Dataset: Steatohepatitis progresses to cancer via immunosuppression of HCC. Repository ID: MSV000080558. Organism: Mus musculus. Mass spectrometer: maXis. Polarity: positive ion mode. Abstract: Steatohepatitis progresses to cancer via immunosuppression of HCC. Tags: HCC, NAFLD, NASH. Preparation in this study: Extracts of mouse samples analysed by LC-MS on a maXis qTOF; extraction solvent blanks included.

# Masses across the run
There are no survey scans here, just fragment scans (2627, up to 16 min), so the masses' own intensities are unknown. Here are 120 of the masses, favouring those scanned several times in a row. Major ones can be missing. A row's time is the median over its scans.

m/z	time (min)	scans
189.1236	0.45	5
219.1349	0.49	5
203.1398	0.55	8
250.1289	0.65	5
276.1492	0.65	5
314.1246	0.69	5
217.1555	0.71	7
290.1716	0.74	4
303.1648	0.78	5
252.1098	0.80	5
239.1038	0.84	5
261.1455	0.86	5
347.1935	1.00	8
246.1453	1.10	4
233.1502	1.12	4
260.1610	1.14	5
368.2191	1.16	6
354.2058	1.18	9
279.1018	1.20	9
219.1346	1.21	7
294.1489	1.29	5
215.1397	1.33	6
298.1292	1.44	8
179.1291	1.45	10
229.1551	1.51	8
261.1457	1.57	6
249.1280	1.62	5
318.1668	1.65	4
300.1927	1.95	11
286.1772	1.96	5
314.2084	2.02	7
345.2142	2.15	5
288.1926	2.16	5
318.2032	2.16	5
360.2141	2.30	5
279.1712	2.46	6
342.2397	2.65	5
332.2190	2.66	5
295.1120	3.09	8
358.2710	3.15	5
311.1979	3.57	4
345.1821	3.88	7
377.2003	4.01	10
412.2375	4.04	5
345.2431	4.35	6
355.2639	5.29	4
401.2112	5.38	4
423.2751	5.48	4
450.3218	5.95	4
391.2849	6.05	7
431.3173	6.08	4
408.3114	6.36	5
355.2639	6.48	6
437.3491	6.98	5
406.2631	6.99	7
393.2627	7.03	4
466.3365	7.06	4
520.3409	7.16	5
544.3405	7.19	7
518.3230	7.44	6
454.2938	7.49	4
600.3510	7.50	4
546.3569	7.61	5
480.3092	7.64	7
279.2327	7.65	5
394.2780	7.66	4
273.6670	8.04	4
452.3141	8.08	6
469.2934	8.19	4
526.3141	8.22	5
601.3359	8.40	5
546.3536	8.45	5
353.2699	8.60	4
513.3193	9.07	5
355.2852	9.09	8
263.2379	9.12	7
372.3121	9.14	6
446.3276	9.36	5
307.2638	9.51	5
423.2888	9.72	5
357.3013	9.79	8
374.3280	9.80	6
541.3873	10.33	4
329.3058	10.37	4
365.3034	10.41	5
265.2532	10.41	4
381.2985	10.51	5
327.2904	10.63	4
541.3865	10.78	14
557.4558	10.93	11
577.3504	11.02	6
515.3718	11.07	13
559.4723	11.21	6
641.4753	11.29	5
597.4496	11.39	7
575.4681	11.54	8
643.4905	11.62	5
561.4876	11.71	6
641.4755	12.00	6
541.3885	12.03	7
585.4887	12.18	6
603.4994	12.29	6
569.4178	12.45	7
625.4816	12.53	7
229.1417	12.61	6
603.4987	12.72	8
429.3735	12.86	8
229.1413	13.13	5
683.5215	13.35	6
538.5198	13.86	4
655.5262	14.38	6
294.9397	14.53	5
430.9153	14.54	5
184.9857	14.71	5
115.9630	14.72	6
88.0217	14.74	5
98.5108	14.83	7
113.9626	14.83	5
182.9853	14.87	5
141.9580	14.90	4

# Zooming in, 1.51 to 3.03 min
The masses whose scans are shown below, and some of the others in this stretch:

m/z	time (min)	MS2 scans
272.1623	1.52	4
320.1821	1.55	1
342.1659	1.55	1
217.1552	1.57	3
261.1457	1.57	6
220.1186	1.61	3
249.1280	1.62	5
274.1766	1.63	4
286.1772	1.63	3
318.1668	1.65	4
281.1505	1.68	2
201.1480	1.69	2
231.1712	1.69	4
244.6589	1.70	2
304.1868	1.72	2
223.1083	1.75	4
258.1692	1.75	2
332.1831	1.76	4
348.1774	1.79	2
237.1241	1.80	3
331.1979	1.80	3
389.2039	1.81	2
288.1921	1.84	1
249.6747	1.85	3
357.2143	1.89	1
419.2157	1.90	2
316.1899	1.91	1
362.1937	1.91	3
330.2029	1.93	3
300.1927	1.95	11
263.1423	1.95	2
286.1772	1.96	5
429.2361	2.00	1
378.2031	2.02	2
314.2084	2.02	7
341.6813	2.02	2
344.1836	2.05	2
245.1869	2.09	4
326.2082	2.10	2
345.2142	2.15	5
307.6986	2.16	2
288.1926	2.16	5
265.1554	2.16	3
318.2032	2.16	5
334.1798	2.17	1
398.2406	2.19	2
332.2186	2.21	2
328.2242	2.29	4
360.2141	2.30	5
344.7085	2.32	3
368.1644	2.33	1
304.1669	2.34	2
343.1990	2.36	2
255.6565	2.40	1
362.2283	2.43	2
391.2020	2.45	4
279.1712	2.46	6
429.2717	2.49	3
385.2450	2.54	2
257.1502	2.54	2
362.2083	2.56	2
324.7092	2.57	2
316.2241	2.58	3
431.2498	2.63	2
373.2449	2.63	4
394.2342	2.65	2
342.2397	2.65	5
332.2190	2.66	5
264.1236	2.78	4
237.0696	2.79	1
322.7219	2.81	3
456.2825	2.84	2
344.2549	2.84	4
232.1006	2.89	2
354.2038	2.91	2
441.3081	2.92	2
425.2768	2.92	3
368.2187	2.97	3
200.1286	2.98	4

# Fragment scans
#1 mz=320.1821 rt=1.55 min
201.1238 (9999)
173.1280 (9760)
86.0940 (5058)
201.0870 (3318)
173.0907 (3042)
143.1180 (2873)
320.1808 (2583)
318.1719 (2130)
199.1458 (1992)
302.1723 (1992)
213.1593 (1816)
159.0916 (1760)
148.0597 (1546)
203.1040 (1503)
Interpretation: Ion C13H26N3O6+, likely [M+H]+ of C13H25N3O6; structure open. Estimated probability 0.94.
Annotated peaks:
  320.1808 C13H26N3O6+ (precursor)
  213.1593 C11H21N2O2+
  203.1040 C11H13N3O+•
  201.1238 C9H17N2O3+
  201.0870 C8H13N2O4+
  173.1280 C8H17N2O2+
  173.0907 C7H13N2O3+
  159.0916 C10H11N2+
  148.0597 C5H10NO4+
  143.1180 C7H15N2O+
Structure candidates for C13H25N3O6 [M+H]+, most likely first:
  Ser-Leu-Thr, CC(C)CC(NC(=O)C(N)CO)C(=O)NC(C(=O)O)C(C)O (0.06)
  Leu-Ser-Thr, CC(C)CC(N)C(=O)NC(CO)C(=O)NC(C(=O)O)C(C)O (0.04)
  not listed (0.90)

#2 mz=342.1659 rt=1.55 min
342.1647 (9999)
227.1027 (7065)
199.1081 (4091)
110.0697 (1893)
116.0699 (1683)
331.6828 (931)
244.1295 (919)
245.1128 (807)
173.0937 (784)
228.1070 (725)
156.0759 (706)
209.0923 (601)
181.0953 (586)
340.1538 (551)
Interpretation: Comes out with scan 1, and together they fit one molecule, C13H25N3O6, as [M+H]+ there and [M+Na]+ here. From this scan alone: Ion C15H24N3O6+, likely [M+H]+ of C15H23N3O6; structure open. Estimated probability 0.94.
Annotated peaks:
  342.1647 C15H24N3O6+ (precursor)
  245.1128 C10H17N2O5+ (C5H7NO lost)
  227.1027 C10H15N2O4+
  209.0923 C10H13N2O3+
  199.1081 C9H15N2O3+
  173.0937 C10H11N3+•
  156.0759 C6H10N3O2+
  116.0699 C5H10NO2+
Structure candidates for C15H23N3O6 [M+H]+, most likely first:
  Pro-Glu-Pro, O=C(O)CCC(NC(=O)C1CCCN1)C(=O)N1CCCC1C(=O)O (0.24)
  not listed (0.76)

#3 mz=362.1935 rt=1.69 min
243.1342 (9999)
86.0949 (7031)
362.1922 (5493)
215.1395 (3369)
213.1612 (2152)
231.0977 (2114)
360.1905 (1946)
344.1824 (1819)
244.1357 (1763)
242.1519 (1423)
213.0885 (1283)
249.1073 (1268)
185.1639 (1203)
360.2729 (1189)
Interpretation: Ion C15H28N3O7+, likely [M+H]+ of C15H27N3O7; structure open. Estimated probability 0.96.
Annotated peaks:
  362.1922 C15H28N3O7+ (precursor)
  344.1824 C15H26N3O6+ (H2O lost)
  249.1073 C9H17N2O6+
  243.1342 C11H19N2O4+
  231.0977 C9H15N2O5+
  215.1395 C13H17N3+•
  213.0885 C12H11N3O+•
  185.1639 C10H21N2O+

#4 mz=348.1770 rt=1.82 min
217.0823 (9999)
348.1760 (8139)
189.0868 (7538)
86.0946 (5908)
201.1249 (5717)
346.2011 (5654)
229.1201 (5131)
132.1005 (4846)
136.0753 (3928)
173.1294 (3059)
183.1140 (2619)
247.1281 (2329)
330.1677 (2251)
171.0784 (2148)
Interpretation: Ion C14H26N3O7+, likely [M+H]+ of C14H25N3O7; structure open. Estimated probability 0.92.
Annotated peaks:
  348.1760 C14H26N3O7+ (precursor)
  247.1281 C10H19N2O5+
  229.1201 C13H15N3O+•
  217.0823 C8H13N2O5+
  201.1249 C12H15N3+•
  189.0868 C7H13N2O4+
  171.0784 C10H9N3+•
  136.0753 C8H10NO+
  132.1005 C6H14NO2+

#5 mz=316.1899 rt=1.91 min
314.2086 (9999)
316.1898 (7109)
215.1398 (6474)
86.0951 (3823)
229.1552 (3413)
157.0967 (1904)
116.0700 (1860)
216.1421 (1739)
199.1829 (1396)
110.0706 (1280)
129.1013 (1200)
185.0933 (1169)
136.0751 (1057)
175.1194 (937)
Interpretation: Small ions: 116.0700 C5H10NO2+, 110.0706 C5H8N3+.

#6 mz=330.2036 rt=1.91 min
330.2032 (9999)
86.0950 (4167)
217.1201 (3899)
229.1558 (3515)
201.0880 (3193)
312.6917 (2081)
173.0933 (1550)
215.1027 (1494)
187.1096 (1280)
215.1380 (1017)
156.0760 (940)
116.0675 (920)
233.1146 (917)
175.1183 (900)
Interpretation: Ion formula C15H28N3O5+; adduct and structure open. A better scan would help confirm this.

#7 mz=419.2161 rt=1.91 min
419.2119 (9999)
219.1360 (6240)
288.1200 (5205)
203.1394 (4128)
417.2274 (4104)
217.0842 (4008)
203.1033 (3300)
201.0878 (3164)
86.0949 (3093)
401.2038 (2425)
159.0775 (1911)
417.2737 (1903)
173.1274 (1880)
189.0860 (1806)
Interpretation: Ion C17H31N4O8+, likely [M+H]+ of C17H30N4O8; structure open. A better scan would help confirm this. Estimated probability 0.75.
Annotated peaks:
  419.2119 C17H31N4O8+ (precursor)
  401.2038 C17H29N4O7+ (H2O lost)
  217.0842 C13H13O3+
  203.1394 C9H19N2O3+
  203.1033 C11H13N3O+•
  201.0878 C11H11N3O+•
  189.0860 C7H13N2O4+
  173.1274 C8H17N2O2+
  159.0775 C9H9N3+•

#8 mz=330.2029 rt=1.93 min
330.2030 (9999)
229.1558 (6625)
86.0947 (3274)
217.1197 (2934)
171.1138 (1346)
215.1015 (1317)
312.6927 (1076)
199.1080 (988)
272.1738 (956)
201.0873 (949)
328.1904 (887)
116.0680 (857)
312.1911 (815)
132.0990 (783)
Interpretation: Ion formula probably C15H28N3O5+. Estimated probability 0.59.
Annotated peaks:
  330.2030 C15H28N3O5+ (precursor)
  312.1911 C15H26N3O4+ (H2O lost)
  229.1558 C14H19N3+•
  217.1197 C12H15N3O+•
  215.1015 C9H15N2O4+
  201.0873 C8H13N2O4+
  199.1080 C9H15N2O3+

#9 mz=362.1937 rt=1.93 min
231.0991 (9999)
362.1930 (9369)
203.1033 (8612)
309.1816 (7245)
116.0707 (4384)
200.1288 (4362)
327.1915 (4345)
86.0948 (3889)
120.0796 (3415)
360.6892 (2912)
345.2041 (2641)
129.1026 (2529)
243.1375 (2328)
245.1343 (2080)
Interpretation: Ion formula C15H28N3O7+; adduct and structure open. A better scan would help confirm this.

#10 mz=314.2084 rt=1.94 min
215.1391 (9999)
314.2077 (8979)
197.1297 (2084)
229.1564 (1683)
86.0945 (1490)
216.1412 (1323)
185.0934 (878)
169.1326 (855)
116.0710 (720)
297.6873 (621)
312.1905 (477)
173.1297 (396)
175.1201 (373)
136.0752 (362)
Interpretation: Ion C15H28N3O4+, likely [M+H]+ of C15H27N3O4; structure open. A better scan would help confirm this. Estimated probability 0.77.
Annotated peaks:
  314.2077 C15H28N3O4+ (precursor)
  229.1564 C14H19N3+•
  215.1391 C10H19N2O3+ (C5H9NO lost)
  169.1326 C9H17N2O+
  116.0710 C5H10NO2+

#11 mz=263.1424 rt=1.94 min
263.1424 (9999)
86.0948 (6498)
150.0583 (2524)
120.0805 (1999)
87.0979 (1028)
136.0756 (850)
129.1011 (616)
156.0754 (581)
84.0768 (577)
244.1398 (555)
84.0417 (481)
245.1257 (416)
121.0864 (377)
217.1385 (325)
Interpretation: Ion formula C11H23N2O3S+; adduct and structure open. A better scan would help confirm this.

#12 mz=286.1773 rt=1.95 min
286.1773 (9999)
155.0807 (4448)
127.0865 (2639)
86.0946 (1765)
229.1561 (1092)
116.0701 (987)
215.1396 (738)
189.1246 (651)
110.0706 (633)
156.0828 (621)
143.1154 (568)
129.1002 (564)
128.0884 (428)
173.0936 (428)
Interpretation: Small ions: 127.0865 C6H11N2O+, 116.0701 C5H10NO2+, 110.0706 C5H8N3+.

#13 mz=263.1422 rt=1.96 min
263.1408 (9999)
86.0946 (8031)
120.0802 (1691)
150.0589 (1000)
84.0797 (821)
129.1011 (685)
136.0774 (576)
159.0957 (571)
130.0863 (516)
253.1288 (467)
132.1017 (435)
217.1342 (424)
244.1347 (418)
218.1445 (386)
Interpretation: Small ions: 132.1017 C6H14NO2+, 130.0863 C6H12NO2+, 84.0797 C5H10N+.

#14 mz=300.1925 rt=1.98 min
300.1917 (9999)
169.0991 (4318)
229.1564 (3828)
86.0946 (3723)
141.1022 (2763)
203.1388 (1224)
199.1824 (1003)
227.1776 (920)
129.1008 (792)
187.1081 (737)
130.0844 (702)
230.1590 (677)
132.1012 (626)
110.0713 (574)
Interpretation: Ion C14H26N3O4+, likely [M+H]+ of C14H25N3O4; structure open. Estimated probability 0.94.
Annotated peaks:
  300.1917 C14H26N3O4+ (precursor)
  229.1564 C14H19N3+•
  203.1388 C9H19N2O3+ (C5H7NO lost)
  187.1081 C8H15N2O3+
  141.1022 C7H13N2O+
  132.1012 C6H14NO2+
  129.1008 C6H13N2O+
  110.0713 C5H8N3+
Structure candidates for C14H25N3O4 [M+H]+, most likely first:
  Ala-Pro-Ile, CCC(C)C(NC(=O)C1CCCN1C(=O)C(C)N)C(=O)O (0.14)
  Ala-Pro-Leu, CC(C)CC(NC(=O)C1CCCN1C(=O)C(C)N)C(=O)O (0.07)
  not listed (0.79)

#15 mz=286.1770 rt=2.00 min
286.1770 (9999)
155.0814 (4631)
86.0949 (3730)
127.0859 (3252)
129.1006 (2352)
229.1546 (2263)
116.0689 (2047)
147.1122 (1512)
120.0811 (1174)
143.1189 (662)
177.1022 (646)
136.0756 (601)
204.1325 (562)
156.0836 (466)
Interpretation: Ion C13H24N3O4+, likely [M+H]+ of C13H23N3O4; structure open. A better scan would help confirm this. Estimated probability 0.86.
Annotated peaks:
  286.1770 C13H24N3O4+ (precursor)
  229.1546 C11H21N2O3+ (C2H3NO lost)
  204.1325 C8H18N3O3+ (C5H6O lost)
  177.1022 C10H13N2O+
  155.0814 C7H11N2O2+
  147.1122 C6H15N2O2+
  136.0756 C8H10NO+
  127.0859 C6H11N2O+
  120.0811 C8H10N+

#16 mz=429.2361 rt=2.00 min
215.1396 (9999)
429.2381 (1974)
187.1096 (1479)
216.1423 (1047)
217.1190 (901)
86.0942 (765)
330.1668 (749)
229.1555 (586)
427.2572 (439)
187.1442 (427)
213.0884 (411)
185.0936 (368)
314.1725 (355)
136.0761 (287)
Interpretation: Ion C19H33N4O7+, likely [M+H]+ of C19H32N4O7; structure open. Estimated probability 0.93.
Annotated peaks:
  215.1396 C13H17N3+•
  187.1442 C9H19N2O2+
  187.1096 C11H13N3+•
Structure candidates for C19H32N4O7 [M+H]+, most likely first:
  CC(C)C(N)C(=O)NC(CC(=O)O)C(=O)N1CCCC1C(=O)NC(C(=O)O)C(C)C (in silico) (0.06)
  CC(C)C(NC(=O)C1CCCN1C(=O)C(NC(=O)C(N)CC(=O)O)C(C)C)C(=O)O (in silico) (0.06)
  not listed (0.88)

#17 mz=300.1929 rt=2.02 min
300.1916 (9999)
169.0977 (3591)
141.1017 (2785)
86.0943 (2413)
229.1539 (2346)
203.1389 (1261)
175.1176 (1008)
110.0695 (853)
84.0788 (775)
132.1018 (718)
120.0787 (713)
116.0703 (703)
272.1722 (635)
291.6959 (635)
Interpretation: Ion formula C14H26N3O4+; adduct and structure open. A better scan would help confirm this.

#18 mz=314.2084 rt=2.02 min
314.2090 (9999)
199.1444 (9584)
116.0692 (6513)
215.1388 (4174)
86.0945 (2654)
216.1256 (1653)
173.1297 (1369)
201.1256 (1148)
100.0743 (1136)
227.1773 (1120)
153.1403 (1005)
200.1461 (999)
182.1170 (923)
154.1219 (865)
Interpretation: Candidate ion formulas, none certain: C15H28N3O4+, score 0.74. The first would be C15H27N3O4 as [M+H]+. Under C15H28N3O4+: fragments: 215.1388 C10H19N2O3+, 199.1444 C10H19N2O2+, 182.1170 C10H16NO2+, 154.1219 C9H16NO+, 116.0692 C5H10NO2+, 100.0743 C5H10NO+.

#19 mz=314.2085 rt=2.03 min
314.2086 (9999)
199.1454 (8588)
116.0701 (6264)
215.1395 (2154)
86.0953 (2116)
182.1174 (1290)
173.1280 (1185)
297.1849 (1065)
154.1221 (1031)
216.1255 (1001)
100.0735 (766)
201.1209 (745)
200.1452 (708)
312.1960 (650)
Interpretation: Small ions: 116.0701 C5H10NO2+, 86.0953 C5H12N+.

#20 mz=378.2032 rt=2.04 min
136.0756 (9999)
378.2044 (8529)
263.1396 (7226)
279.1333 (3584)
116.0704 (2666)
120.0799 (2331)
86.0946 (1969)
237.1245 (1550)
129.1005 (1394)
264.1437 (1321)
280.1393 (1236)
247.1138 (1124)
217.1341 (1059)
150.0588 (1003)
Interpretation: Small ions: 136.0756 C8H10NO+, 120.0799 C8H10N+, 116.0704 C5H10NO2+.

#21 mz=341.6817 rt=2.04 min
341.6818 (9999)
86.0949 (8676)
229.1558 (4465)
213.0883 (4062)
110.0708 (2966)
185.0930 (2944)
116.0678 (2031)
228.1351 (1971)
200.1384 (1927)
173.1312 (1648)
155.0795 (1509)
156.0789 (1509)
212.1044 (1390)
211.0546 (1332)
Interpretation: No confident match or formula.

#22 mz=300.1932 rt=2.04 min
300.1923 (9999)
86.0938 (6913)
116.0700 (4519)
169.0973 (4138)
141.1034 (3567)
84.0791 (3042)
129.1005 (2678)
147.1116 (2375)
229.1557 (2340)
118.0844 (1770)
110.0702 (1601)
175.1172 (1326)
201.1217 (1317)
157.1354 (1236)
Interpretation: Ion formula C14H26N3O4+; adduct and structure open. A better scan would help confirm this.

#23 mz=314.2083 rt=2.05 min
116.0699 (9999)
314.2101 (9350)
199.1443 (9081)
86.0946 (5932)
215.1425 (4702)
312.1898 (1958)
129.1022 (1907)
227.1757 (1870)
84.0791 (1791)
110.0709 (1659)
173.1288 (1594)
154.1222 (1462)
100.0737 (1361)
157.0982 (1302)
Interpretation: Small ions: 129.1022 C6H13N2O+, 116.0699 C5H10NO2+.

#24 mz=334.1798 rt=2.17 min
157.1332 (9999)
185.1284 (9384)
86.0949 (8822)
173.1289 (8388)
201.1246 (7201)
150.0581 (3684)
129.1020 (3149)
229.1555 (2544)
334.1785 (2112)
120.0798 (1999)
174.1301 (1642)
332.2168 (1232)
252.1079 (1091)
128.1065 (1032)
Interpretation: Ion C14H28N3O4S+, likely [M+H]+ of C14H27N3O4S; structure open. Estimated probability 0.97.
Annotated peaks:
  334.1785 C14H28N3O4S+ (precursor)
  229.1555 C14H19N3+•
  201.1246 C12H15N3+•
  185.1284 C9H17N2O2+
  157.1332 C8H17N2O+
  150.0581 C5H12NO2S+
  129.1020 C6H13N2O+
  128.1065 C7H14NO+
  120.0798 C8H10N+

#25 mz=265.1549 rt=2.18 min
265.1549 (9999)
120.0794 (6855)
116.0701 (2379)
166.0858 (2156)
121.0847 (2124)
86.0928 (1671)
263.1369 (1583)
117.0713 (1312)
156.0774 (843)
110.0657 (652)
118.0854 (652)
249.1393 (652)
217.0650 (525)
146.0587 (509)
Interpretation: Ion C14H21N2O3+, likely [M+H]+ of C14H20N2O3; structure open. Estimated probability 0.82. Class: Carboxylic acids and derivatives.
Annotated peaks:
  265.1549 C14H21N2O3+ (precursor)
  166.0858 C9H12NO2+ (C5H9NO lost)
  146.0587 C9H8NO+
  120.0794 C8H10N+
  118.0854 C5H12NO2+
  116.0701 C5H10NO2+

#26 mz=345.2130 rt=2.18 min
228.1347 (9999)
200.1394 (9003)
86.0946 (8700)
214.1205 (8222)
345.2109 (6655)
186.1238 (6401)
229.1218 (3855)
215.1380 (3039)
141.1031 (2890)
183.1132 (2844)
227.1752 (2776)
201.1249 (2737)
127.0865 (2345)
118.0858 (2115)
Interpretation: Ion C15H29N4O5+, likely [M+H]+ of C15H28N4O5; structure open. Estimated probability 0.98.
Annotated peaks:
  345.2109 C15H29N4O5+ (precursor)
  227.1752 C12H23N2O2+
  215.1380 C10H19N2O3+
  201.1249 C12H15N3+•
  200.1394 C9H18N3O2+
  186.1238 C8H16N3O2+
  183.1132 C9H15N2O2+
  127.0865 C6H11N2O+
  118.0858 C5H12NO2+

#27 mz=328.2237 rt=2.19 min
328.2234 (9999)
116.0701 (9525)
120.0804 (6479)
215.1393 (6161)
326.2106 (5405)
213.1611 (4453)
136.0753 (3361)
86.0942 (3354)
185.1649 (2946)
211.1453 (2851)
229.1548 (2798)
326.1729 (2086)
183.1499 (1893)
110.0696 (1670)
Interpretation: Ion C16H30N3O4+, likely [M+H]+ of C16H29N3O4; structure open. Estimated probability 0.95.
Annotated peaks:
  328.2234 C16H30N3O4+ (precursor)
  229.1548 C11H21N2O3+ (C5H9NO lost)
  215.1393 C10H19N2O3+
  185.1649 C10H21N2O+
  136.0753 C8H10NO+
  120.0804 C8H10N+
  116.0701 C5H10NO2+

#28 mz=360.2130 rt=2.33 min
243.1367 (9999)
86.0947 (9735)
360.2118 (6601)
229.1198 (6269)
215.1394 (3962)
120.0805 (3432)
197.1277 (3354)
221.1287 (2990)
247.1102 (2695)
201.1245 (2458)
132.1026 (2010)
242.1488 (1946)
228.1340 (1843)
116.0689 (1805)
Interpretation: Ion C16H30N3O6+, likely [M+H]+ of C16H29N3O6; structure open. Estimated probability 0.92.
Annotated peaks:
  360.2118 C16H30N3O6+ (precursor)
  243.1367 C14H17N3O+•
  242.1488 C11H20N3O3+
  229.1198 C13H15N3O+•
  228.1340 C10H18N3O3+
  215.1394 C10H19N2O3+
  197.1277 C10H17N2O2+
  120.0805 C8H10N+

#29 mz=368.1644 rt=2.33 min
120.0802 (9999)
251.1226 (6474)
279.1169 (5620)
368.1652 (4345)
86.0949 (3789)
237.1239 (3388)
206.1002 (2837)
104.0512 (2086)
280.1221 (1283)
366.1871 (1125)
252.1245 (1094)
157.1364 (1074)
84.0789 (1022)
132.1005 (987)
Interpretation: Small ions: 120.0802 C8H10N+.

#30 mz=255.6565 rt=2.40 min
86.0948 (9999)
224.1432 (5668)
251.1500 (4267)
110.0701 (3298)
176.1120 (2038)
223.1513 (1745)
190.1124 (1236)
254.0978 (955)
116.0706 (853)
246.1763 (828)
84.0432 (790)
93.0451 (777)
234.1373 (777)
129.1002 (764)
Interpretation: Unknown.

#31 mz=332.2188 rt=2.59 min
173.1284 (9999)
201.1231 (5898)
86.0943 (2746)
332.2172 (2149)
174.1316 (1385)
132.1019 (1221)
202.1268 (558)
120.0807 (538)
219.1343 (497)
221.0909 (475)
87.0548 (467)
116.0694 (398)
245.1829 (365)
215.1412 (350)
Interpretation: Ion C15H30N3O5+, likely [M+H]+ of C15H29N3O5; structure open. Estimated probability 0.98. Class: Carboxylic acids and derivatives.
Annotated peaks:
  332.2172 C15H30N3O5+ (precursor)
  219.1343 C9H19N2O4+
  201.1231 C9H17N2O3+
  173.1284 C8H17N2O2+
  132.1019 C6H14NO2+
  120.0807 C8H10N+
  87.0548 C3H7N2O+
Structure candidates for C15H29N3O5 [M+H]+, most likely first:
  Ser-Leu-Leu, CC(C)CC(NC(=O)C(CC(C)C)NC(=O)C(N)CO)C(=O)O (0.23)
  Ser-Leu-Ile, CCC(C)C(NC(=O)C(CC(C)C)NC(=O)C(N)CO)C(=O)O (0.09)
  Ser-Ile-Leu, CCC(C)C(NC(=O)C(N)CO)C(=O)NC(CC(C)C)C(=O)O (0.07)
  Ser-Ile-Ile, CCC(C)C(NC(=O)C(NC(=O)C(N)CO)C(C)CC)C(=O)O (0.05)
  not listed (0.56)

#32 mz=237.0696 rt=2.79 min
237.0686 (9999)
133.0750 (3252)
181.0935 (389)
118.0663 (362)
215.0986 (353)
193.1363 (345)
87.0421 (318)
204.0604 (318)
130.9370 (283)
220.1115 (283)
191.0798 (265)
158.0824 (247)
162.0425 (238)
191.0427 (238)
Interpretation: Ion C11H13N2O2S+, likely [M+H]+ of C11H12N2O2S; structure open. Estimated probability 0.78.
Annotated peaks:
  237.0686 C11H13N2O2S+ (precursor)
  191.0798 C10H11N2O2+ (CH2S lost)
  133.0750 C8H9N2+

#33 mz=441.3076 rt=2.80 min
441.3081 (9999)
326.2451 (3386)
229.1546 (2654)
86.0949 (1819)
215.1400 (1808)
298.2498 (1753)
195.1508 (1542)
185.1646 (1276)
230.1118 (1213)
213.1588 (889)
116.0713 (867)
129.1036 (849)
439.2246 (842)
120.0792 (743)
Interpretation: Ion C22H41N4O5+, likely [M+H]+ of C22H40N4O5; structure open. Estimated probability 0.92.
Annotated peaks:
  441.3081 C22H41N4O5+ (precursor)
  230.1118 C9H16N3O4+
  229.1546 C11H21N2O3+
  215.1400 C13H17N3+•
  213.1588 C11H21N2O2+
  185.1646 C10H21N2O+

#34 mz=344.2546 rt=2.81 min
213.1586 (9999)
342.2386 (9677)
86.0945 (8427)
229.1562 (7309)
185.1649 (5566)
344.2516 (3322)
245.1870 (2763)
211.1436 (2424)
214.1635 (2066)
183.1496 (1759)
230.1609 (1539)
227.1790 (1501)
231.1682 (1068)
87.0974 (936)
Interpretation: Ion C17H34N3O4+, likely [M+H]+ of C17H33N3O4; structure open. Estimated probability 0.99.
Annotated peaks:
  344.2516 C17H34N3O4+ (precursor)
  245.1870 C15H23N3+•
  231.1682 C11H23N2O3+
  229.1562 C14H19N3+•
  213.1586 C11H21N2O2+
  211.1436 C11H19N2O2+
  185.1649 C10H21N2O+

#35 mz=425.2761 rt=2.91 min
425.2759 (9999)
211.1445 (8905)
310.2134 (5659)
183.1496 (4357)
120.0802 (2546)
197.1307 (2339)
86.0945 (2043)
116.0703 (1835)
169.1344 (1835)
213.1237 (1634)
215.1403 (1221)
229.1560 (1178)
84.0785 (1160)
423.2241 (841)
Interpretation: Ion C21H37N4O5+, likely [M+H]+ of C21H36N4O5; structure open. Estimated probability 0.97.
Annotated peaks:
  425.2759 C21H37N4O5+ (precursor)
  229.1560 C14H19N3+•
  215.1403 C13H17N3+•
  213.1237 C10H17N2O3+
  211.1445 C11H19N2O2+
  197.1307 C15H17+
  120.0802 C8H10N+
  116.0703 C5H10NO2+
Structure candidates for C21H36N4O5 [M+H]+, most likely first:
  CC(C)CC(N)C(=O)N1CCCC1C(=O)NC(C(=O)N1CCCC1C(=O)O)C(C)C (in silico) (0.09)
  CCC(C)C(N)C(=O)N1CCCC1C(=O)NC(C(=O)N1CCCC1C(=O)O)C(C)C (in silico) (0.03)
  not listed (0.88)

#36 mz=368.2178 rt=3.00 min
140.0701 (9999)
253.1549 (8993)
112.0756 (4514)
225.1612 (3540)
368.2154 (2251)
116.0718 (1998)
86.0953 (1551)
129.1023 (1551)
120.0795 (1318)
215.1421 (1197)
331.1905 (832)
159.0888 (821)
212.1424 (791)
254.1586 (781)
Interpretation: Ion C18H30N3O5+, likely [M+H]+ of C18H29N3O5; structure open. Estimated probability 0.95.
Annotated peaks:
  368.2154 C18H30N3O5+ (precursor)
  253.1549 C13H21N2O3+
  215.1421 C15H19O+
  212.1424 C15H18N+
  140.0701 C7H10NO2+
  129.1023 C6H13N2O+
  120.0795 C8H10N+
  112.0756 C6H10NO+
  86.0953 C5H12N+
Structure candidates for C18H29N3O5 [M+H]+, most likely first:
  CCC(C)C(NC(=O)C1CCCN1C(C)=O)C(=O)N1CCCC1C(=O)O (in silico) (0.09)
  CC(=O)N1CCCC1C(=O)NC(CC(C)C)C(=O)N1CCCC1C(=O)O (in silico) (0.08)
  not listed (0.83)

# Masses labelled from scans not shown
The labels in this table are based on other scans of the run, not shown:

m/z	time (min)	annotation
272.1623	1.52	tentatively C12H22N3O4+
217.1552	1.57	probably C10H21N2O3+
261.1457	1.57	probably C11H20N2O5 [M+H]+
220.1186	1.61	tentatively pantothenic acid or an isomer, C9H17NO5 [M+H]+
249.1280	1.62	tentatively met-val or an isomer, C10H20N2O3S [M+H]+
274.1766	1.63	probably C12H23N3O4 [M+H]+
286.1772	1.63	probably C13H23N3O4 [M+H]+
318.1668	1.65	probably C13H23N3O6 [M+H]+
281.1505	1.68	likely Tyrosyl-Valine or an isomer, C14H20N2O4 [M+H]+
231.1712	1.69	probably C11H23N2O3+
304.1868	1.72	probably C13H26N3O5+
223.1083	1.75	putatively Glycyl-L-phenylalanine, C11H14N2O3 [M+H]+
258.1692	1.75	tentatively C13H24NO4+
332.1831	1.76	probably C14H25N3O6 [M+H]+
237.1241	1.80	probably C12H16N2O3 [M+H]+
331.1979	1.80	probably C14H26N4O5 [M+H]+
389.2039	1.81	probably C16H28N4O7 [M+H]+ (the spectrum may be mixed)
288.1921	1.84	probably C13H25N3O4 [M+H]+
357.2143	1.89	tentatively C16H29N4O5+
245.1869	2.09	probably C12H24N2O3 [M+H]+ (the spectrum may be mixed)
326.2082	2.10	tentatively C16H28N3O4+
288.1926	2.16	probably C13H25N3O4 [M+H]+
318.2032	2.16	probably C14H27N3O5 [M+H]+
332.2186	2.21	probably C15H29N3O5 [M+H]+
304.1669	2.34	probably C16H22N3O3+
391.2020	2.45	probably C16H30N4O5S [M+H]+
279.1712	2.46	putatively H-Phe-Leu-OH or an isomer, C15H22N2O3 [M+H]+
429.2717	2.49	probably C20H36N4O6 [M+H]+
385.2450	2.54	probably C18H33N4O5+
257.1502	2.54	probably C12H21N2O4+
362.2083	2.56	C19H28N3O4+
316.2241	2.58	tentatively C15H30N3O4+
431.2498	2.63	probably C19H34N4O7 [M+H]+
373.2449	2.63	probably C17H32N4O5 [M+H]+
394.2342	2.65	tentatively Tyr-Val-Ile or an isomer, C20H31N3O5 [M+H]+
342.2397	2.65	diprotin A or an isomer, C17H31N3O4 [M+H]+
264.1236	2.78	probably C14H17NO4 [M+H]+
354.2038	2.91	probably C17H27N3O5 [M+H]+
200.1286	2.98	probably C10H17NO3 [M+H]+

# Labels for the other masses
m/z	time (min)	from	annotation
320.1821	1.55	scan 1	probably C13H25N3O6 [M+H]+
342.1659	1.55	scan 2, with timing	probably C15H23N3O6 [M+H]+, though it may just be [M+Na]+ of the molecule that gives 320.1821 (C13H25N3O6)
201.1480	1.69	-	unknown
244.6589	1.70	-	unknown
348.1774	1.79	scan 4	probably C14H25N3O7 [M+H]+
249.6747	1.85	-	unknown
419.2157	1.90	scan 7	probably C17H30N4O8 [M+H]+
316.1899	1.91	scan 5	unknown
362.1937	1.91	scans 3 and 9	probably C15H27N3O7 [M+H]+
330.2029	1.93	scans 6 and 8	probably C15H28N3O5+
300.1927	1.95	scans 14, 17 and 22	probably C14H25N3O4 [M+H]+
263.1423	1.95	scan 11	probably C11H23N2O3S+
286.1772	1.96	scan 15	probably C13H23N3O4 [M+H]+
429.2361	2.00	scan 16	probably C19H32N4O7 [M+H]+
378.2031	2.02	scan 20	unknown
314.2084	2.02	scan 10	probably C15H27N3O4 [M+H]+
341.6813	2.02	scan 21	unknown
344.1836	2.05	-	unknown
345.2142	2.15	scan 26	probably C15H28N4O5 [M+H]+
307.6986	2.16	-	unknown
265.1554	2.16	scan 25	probably C14H20N2O3 [M+H]+
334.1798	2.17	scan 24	probably C14H27N3O4S [M+H]+
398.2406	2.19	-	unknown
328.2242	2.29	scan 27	probably C16H29N3O4 [M+H]+
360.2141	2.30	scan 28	probably C16H29N3O6 [M+H]+
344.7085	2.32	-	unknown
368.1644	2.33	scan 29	unknown
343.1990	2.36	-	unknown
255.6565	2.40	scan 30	unknown
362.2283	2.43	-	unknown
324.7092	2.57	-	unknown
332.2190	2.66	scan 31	probably C15H29N3O5 [M+H]+
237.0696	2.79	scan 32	probably C11H12N2O2S [M+H]+
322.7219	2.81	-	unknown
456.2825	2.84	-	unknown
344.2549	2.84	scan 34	probably C17H33N3O4 [M+H]+
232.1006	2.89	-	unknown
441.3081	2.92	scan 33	probably C22H40N4O5 [M+H]+
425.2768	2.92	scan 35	probably C21H36N4O5 [M+H]+
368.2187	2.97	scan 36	probably C18H29N3O5 [M+H]+